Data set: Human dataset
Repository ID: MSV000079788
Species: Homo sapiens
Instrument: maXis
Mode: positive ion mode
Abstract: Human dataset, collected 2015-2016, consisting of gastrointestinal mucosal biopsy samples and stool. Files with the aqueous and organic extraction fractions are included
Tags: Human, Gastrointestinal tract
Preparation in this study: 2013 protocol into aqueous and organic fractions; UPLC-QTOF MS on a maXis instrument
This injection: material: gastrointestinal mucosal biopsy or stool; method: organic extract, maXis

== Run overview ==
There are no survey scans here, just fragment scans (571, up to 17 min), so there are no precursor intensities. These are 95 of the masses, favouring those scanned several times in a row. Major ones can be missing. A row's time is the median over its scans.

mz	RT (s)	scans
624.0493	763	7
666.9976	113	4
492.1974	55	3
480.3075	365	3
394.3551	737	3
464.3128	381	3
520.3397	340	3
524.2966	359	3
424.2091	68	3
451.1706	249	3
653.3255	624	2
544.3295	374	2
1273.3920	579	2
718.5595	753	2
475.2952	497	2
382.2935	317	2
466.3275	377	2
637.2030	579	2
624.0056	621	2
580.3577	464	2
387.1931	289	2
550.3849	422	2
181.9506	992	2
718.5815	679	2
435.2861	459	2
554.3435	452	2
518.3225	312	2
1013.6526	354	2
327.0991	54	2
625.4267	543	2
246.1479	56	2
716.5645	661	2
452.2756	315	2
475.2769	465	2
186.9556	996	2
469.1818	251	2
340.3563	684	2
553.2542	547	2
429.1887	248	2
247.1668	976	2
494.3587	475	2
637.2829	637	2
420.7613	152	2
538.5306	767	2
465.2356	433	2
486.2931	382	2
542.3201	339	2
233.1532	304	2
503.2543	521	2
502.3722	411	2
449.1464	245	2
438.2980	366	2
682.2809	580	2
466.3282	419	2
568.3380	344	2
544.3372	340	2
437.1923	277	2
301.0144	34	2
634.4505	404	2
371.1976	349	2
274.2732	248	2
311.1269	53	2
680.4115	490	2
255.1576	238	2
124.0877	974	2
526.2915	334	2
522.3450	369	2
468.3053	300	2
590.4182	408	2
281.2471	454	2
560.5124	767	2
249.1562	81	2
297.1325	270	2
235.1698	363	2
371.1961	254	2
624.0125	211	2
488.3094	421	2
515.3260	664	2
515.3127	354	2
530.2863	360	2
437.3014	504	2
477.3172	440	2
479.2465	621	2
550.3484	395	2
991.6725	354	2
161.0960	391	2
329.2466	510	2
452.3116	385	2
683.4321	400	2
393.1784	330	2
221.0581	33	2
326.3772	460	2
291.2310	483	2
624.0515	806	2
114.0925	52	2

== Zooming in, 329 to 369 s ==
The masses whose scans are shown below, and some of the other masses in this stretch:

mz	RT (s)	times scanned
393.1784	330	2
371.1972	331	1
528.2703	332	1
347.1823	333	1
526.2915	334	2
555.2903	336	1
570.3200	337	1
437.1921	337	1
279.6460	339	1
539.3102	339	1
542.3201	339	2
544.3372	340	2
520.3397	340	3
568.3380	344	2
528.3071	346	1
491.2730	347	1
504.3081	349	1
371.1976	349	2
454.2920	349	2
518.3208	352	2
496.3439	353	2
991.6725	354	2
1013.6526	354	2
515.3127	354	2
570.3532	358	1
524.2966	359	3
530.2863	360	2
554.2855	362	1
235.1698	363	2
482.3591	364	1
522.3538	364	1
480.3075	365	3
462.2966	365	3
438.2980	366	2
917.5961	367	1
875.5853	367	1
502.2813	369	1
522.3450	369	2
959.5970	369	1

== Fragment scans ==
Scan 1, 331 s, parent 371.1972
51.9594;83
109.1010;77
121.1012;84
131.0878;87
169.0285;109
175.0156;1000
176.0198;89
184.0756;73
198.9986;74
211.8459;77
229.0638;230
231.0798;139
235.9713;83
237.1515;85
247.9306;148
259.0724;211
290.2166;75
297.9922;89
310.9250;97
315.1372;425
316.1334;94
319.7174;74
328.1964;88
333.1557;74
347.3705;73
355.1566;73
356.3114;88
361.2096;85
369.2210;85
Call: Best ion formula, uncertain: C21H27N2O4+. This scan alone may not settle the call. Much of the strong signal is not assigned to this ion.

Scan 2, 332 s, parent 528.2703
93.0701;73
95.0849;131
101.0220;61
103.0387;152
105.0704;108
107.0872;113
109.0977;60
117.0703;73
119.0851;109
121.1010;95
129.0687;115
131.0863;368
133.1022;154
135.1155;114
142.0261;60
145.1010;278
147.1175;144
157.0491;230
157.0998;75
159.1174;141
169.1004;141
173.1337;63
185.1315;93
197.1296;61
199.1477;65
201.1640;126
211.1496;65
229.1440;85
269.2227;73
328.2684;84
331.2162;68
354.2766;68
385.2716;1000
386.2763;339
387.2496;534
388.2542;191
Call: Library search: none. No formula scored well. Losses from the precursor: C2H8NO4P to 387.2496. Low-mass fragments fit 159.1174 C12H15+, 147.1175 C11H15+, 145.1010 C11H13+, 131.0863 C10H11+, 121.1010 C9H13+, 119.0851 C9H11+, 117.0703 C9H9+, 105.0704 C8H9+, 103.0387 C4H7O3+, 95.0849 C7H11+, 93.0701 C7H9+.

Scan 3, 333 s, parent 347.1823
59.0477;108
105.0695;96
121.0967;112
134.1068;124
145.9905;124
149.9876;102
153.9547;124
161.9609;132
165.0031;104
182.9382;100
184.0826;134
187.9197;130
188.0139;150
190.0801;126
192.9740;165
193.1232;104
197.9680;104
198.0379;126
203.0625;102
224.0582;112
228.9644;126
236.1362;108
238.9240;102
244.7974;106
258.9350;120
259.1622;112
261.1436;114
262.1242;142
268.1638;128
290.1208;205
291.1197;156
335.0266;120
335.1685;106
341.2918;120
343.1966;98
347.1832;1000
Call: Best ion formula, uncertain: C18H28NaO5+. Another ion of the same compound would help confirm this. Much of the strong signal is not assigned to this ion.

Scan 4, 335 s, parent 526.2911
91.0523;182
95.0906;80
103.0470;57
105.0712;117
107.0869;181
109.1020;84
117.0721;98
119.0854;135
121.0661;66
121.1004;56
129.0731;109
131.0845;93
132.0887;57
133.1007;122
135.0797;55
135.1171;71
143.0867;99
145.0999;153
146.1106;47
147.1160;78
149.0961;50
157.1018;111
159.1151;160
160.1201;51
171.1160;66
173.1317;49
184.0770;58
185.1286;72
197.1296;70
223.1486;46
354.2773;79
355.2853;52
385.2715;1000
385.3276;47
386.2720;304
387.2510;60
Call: Best ion formula, uncertain: C27H45NO7P+. Class: Glycerophospholipids.
Peaks: 385.2715 = C25H37O3+; 355.2853 = C21H39O4+; 223.1486 = C17H19+; 197.1296 = C8H22O3P+; 173.1317 = C13H17+; 171.1160 = C13H15+; 159.1151 = C12H15+; 157.1018 = C12H13+; 149.0961 = C10H13O+; 147.1160 = C11H15+; 145.0999 = C11H13+; 135.1171 = C10H15+; 135.0797 = C9H11O+; 133.1007 = C10H13+; 131.0845 = C10H11+; 121.1004 = C9H13+; 119.0854 = C9H11+; 109.1020 = C8H13+

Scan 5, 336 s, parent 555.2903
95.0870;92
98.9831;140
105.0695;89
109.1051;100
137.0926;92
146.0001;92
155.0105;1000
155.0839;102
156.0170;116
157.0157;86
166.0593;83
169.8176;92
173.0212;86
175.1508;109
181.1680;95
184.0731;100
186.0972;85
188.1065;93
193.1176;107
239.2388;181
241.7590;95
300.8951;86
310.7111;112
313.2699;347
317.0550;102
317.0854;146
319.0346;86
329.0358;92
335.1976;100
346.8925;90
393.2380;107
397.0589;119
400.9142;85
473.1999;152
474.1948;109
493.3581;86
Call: Tentatively the lipid LPI 16:0 (C25H49O12P, [M+H-H2O]+). This scan alone may not settle the call.
Peaks: 393.2380 = C19H38O6P+; 335.1976 = C16H32O5P+; 173.0212 = C3H10O6P+; 155.0105 = C3H8O5P+; 105.0695 = C8H9+; 98.9831 = H4O4P+

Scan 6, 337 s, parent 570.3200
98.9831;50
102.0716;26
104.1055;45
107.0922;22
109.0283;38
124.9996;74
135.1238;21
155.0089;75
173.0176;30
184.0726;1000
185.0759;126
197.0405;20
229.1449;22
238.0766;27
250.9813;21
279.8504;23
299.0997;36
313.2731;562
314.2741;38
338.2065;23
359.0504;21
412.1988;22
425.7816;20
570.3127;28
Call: Best ion formula, uncertain: C29H49NO8P+.
Peaks: 570.3127 = C29H49NO8P+ precursor; 313.2731 = C19H37O3+; 184.0726 = C5H15NO4P+; 155.0089 = C3H8O5P+; 124.9996 = C2H6O4P+; 104.1055 = C5H14NO+; 98.9831 = H4O4P+

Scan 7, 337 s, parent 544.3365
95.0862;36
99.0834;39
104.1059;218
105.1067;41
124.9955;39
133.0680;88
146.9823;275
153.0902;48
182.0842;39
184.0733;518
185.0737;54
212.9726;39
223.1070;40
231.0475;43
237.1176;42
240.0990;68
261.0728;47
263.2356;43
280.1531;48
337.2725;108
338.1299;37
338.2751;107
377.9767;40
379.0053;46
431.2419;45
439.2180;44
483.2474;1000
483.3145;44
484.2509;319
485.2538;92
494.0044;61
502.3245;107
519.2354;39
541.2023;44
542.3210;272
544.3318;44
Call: Best ion formula, uncertain: C28H51NO7P+. Much of the strong signal is not assigned to this ion.

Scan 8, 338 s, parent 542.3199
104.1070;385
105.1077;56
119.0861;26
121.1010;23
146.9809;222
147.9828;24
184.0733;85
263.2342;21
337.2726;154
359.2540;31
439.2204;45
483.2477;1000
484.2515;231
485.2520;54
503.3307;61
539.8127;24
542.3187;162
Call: C26H50NNaO7P+; most likely C26H50NO7P as [M+Na]+. No structure assigned. Class: Glycerophospholipids.
Peaks: 542.3187 = C26H50NNaO7P+ precursor; 483.2477 = C23H41NaO7P+ (C3H9N lost); 439.2204 = C21H37NaO6P+; 146.9809 = C2H5NaO4P+; 104.1070 = C5H14NO+

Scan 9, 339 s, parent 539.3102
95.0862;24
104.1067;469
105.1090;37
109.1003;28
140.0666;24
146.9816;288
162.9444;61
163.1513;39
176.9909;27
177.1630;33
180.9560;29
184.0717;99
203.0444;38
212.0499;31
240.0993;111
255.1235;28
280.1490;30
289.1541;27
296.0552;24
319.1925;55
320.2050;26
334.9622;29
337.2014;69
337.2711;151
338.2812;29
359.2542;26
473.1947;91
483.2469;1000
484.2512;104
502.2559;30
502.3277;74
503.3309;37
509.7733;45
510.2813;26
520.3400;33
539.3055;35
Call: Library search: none. No formula scored well. Losses from the precursor: C4H8 to 483.2469. Low-mass fragments fit 104.1067 C5H14NO+.

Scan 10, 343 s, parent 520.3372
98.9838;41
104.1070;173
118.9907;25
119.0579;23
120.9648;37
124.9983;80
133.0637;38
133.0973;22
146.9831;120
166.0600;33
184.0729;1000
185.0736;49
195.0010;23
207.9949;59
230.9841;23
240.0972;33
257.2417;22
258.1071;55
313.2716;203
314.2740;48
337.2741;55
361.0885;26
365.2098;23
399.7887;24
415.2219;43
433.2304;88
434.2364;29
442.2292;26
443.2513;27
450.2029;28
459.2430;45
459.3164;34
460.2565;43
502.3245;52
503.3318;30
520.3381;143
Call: Elutes with scan 8, and together they fit one molecule, C26H50NO7P, as [M+Na]+ there and [M+H]+ here. So this ion is probably C26H51NO7P+.
Peaks: 520.3381 = C26H51NO7P+ precursor; 502.3245 = C26H49NO6P+ (H2O lost); 433.2304 = C21H38O7P+ (C5H13N lost); 337.2741 = C21H37O3+; 313.2716 = C19H37O3+; 258.1071 = C8H21NO6P+; 184.0729 = C5H15NO4P+; 146.9831 = C4H4O4P+; 124.9983 = C2H6O4P+; 104.1070 = C5H14NO+; 98.9838 = H4O4P+

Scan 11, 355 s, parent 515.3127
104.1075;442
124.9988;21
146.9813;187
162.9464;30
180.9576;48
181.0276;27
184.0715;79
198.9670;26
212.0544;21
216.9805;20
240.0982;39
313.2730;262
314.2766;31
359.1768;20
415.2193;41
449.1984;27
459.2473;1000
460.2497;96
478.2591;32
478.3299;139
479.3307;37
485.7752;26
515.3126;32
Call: Best ion formula, uncertain: C26H47N2O6S+. Another ion of the same compound would help confirm this.
Peaks: 515.3126 = C26H47N2O6S+ precursor; 459.2473 = C22H39N2O6S+ (C4H8 lost); 313.2730 = C19H37O3+; 104.1075 = C5H14NO+

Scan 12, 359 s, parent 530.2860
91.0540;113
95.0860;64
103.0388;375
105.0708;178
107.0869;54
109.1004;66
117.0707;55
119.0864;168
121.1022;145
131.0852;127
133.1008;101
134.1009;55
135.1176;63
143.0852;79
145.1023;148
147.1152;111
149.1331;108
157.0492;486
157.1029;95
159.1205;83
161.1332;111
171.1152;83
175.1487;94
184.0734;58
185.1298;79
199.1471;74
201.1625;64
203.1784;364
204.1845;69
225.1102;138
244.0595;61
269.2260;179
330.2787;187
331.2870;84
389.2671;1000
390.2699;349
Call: Best ion formula, uncertain: C26H45NO8P+.
Peaks: 389.2671 = C24H37O4+; 330.2787 = C22H36NO+; 269.2260 = C20H29+; 225.1102 = C12H17O4+; 203.1784 = C15H23+; 201.1625 = C15H21+; 199.1471 = C15H19+; 184.0734 = C5H15NO4P+; 175.1487 = C13H19+; 171.1152 = C13H15+; 161.1332 = C12H17+; 157.0492 = C7H9O4+; 149.1331 = C11H17+; 147.1152 = C11H15+; 143.0852 = C11H11+; 135.1176 = C10H15+; 133.1008 = C10H13+; 131.0852 = C10H11+; 119.0864 = C9H11+; 117.0707 = C9H9+; 109.1004 = C8H13+; 105.0708 = C8H9+; 103.0388 = C4H7O3+; 95.0860 = C7H11+; 91.0540 = C7H7+

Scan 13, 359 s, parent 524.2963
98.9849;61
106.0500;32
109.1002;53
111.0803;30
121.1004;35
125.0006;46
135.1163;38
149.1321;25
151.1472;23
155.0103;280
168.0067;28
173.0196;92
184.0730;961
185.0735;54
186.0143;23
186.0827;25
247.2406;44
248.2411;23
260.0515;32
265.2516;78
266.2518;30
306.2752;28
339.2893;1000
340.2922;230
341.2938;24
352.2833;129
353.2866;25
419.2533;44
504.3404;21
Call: Tentatively the lipid LPS 18:1 (C24H46NO9P, [M+H]+).
Peaks: 419.2533 = C21H40O6P+; 352.2833 = C21H38NO3+; 339.2893 = C21H39O3+; 265.2516 = C18H33O+; 247.2406 = C18H31+; 184.0730 = C5H15NO4P+; 173.0196 = C3H10O6P+; 155.0103 = C3H8O5P+; 125.0006 = C2H6O4P+; 109.1002 = C8H13+; 98.9849 = H4O4P+

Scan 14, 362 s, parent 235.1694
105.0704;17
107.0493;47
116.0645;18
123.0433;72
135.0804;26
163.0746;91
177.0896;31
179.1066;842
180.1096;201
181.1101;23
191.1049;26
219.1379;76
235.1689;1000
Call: [M+H]+ of C15H22O2, probably 3,5-Ditert-butyl-4-hydroxybenzaldehyde, CC(C)(C)c1cc(C=O)cc(C(C)(C)C)c1O.
Peaks: 235.1689 = C15H23O2+ precursor; 219.1379 = C14H19O2+ (CH4 lost); 179.1066 = C11H15O2+ (*c1cc(C=O)cc(C(C)(C)C)c1O); 163.0746 = C10H11O2+ (C5H12 lost); 123.0433 = C7H7O2+; 107.0493 = C7H7O+
Ranked candidates for C15H22O2 [M+H]+: 3,5-Ditert-butyl-4-hydroxybenzaldehyde, CC(C)(C)c1cc(C=O)cc(C(C)(C)C)c1O: 0.87; 3,5-Di-tert-butylsalicylaldehyde, CC(C)(C)c1cc(C=O)c(O)c(C(C)(C)C)c1: 0.05; other: 0.08

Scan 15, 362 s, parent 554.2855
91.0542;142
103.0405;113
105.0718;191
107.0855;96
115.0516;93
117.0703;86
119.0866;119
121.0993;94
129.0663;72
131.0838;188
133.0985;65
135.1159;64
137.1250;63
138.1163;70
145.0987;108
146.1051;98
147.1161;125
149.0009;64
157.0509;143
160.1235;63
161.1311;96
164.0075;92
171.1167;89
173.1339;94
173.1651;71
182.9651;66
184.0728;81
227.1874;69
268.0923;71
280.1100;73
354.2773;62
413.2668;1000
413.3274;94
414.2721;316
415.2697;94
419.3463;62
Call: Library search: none. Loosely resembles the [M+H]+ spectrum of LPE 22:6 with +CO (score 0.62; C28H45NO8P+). No formula scored well. Losses from the precursor: C2H8NO4P to 413.2668. Low-mass fragments fit 171.1167 C13H15+, 147.1161 C11H15+, 117.0703 C9H9+, 107.0855 C8H11+, 91.0542 C7H7+.

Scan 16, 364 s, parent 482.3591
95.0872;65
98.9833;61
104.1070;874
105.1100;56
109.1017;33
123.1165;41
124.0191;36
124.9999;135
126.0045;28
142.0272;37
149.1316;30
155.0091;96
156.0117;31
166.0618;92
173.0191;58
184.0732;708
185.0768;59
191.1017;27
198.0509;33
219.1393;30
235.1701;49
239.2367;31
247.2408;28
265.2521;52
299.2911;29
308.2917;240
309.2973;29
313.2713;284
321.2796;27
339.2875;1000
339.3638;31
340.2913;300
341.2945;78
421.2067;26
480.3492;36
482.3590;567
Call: Probably LPC O-16:0, C24H52NO6P, as [M+H]+.
Peaks: 482.3590 = C24H53NO6P+ precursor; 339.2875 = C21H39O3+; 313.2713 = C19H37O3+; 265.2521 = C18H33O+; 235.1701 = C15H23O2+; 184.0732 = C5H15NO4P+; 173.0191 = C3H10O6P+; 166.0618 = C5H13NO3P+; 155.0091 = C3H8O5P+; 124.9999 = C2H6O4P+; 123.1165 = C9H15+; 104.1070 = C5H14NO+; 98.9833 = H4O4P+

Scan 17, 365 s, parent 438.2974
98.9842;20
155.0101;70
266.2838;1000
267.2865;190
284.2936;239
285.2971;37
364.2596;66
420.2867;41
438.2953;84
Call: LPE O-16:1, C21H44NO6P, [M+H]+ (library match). The chain is known only by its carbons and double bonds. Class: ether lysophosphatidylethanolamine.
Peaks: 438.2953 = C21H45NO6P+ precursor; 420.2867 = C21H43NO5P+ (H2O lost); 364.2596 = C18H39NO4P+ (C3H6O2 lost); 284.2936 = C18H38NO+; 266.2838 = C18H36N+; 155.0101 = C3H8O5P+; 98.9842 = H4O4P+

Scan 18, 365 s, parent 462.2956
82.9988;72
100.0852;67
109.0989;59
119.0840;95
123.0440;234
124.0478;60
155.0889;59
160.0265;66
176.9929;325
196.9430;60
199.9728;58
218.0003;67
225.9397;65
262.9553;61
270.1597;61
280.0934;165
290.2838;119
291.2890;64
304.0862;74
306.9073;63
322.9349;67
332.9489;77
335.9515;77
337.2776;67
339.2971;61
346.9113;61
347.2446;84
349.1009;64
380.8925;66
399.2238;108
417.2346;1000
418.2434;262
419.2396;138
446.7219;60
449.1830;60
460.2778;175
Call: Best ion formula, uncertain: C23H45NO6P+. This scan alone may not settle the call.

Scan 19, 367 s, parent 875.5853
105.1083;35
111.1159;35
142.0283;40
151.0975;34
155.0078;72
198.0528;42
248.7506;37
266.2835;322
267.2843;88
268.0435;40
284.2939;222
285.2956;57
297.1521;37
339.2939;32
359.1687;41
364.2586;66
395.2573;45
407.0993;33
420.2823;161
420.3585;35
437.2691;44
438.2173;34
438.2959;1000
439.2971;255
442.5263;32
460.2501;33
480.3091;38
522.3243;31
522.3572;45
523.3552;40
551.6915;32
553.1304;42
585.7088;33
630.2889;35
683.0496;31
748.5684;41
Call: Elutes with scan 17, and together they fit one molecule, C21H44NO6P, as [M+H]+ there and [2M+H]+ here. Tentatively the lipid LPE O-16:1 (C21H44NO6P, [2M+H]+). Another ion of the same compound would help confirm this.
Peaks: 364.2586 = C18H39NO4P+; 284.2939 = C18H38NO+; 266.2835 = C18H36N+; 155.0078 = C5H3N2O4+

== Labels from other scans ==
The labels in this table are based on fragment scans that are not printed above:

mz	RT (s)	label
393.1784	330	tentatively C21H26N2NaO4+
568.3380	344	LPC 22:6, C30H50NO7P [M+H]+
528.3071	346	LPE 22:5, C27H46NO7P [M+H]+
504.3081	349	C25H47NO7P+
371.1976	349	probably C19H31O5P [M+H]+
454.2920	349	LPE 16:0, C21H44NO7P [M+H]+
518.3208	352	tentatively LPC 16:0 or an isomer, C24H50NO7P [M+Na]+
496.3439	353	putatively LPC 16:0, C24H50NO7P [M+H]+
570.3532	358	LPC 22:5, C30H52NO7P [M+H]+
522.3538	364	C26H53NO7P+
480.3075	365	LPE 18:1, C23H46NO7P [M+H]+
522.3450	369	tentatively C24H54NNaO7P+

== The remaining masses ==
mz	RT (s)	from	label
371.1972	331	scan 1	tentatively C21H27N2O4+ (the spectrum may be mixed)
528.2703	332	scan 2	no label
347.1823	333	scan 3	tentatively C18H28NaO5+ (the spectrum may be mixed)
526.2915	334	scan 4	tentatively C27H45NO7P+
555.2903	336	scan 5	tentatively LPI 16:0, C25H49O12P [M+H-H2O]+
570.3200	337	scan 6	tentatively C29H49NO8P+
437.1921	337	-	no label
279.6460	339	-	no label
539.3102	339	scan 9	no label
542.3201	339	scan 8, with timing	probably [M+Na]+ of the molecule that gives 520.3397 (C26H50NO7P)
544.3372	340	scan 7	tentatively C28H51NO7P+ (the spectrum may be mixed)
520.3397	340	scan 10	probably C26H50NO7P [M+H]+
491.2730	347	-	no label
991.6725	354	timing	probably [2M+H]+ of the molecule that gives 518.3208 (tentatively LPC 16:0 or an isomer)
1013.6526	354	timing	probably [2M+Na]+ of the molecule that gives 518.3208 (tentatively LPC 16:0 or an isomer)
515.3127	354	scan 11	tentatively C26H47N2O6S+
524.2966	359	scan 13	tentatively LPS 18:1, C24H46NO9P [M+H]+
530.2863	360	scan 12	tentatively C26H45NO8P+
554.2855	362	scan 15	no label
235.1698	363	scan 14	likely 3,5-Ditert-butyl-4-hydroxybenzaldehyde, C15H22O2 [M+H]+, usually a lab contaminant
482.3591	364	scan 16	likely LPC O-16:0, C24H52NO6P [M+H]+
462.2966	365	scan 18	tentatively C23H45NO6P+
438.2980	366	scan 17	putatively LPE O-16:1, C21H44NO6P [M+H]+
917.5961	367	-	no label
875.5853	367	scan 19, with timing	probably [2M+H]+ of the molecule that gives 438.2980 (putatively LPE O-16:1)
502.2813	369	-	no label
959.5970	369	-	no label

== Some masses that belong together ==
- At 340 s, 2 masses probably come from one molecule, C26H50NO7P: 520.3397 [M+H]+ and 542.3201 [M+Na]+.
- At 352 s, 3 masses probably come from one molecule, tentatively LPC 16:0 or an isomer (C24H50NO7P): 518.3208 [M+Na]+, 991.6725 [2M+H]+ and 1013.6526 [2M+Na]+.
- At 366 s, 2 masses probably come from one molecule, putatively LPE O-16:1 (C21H44NO6P): 438.2980 [M+H]+ and 875.5853 [2M+H]+.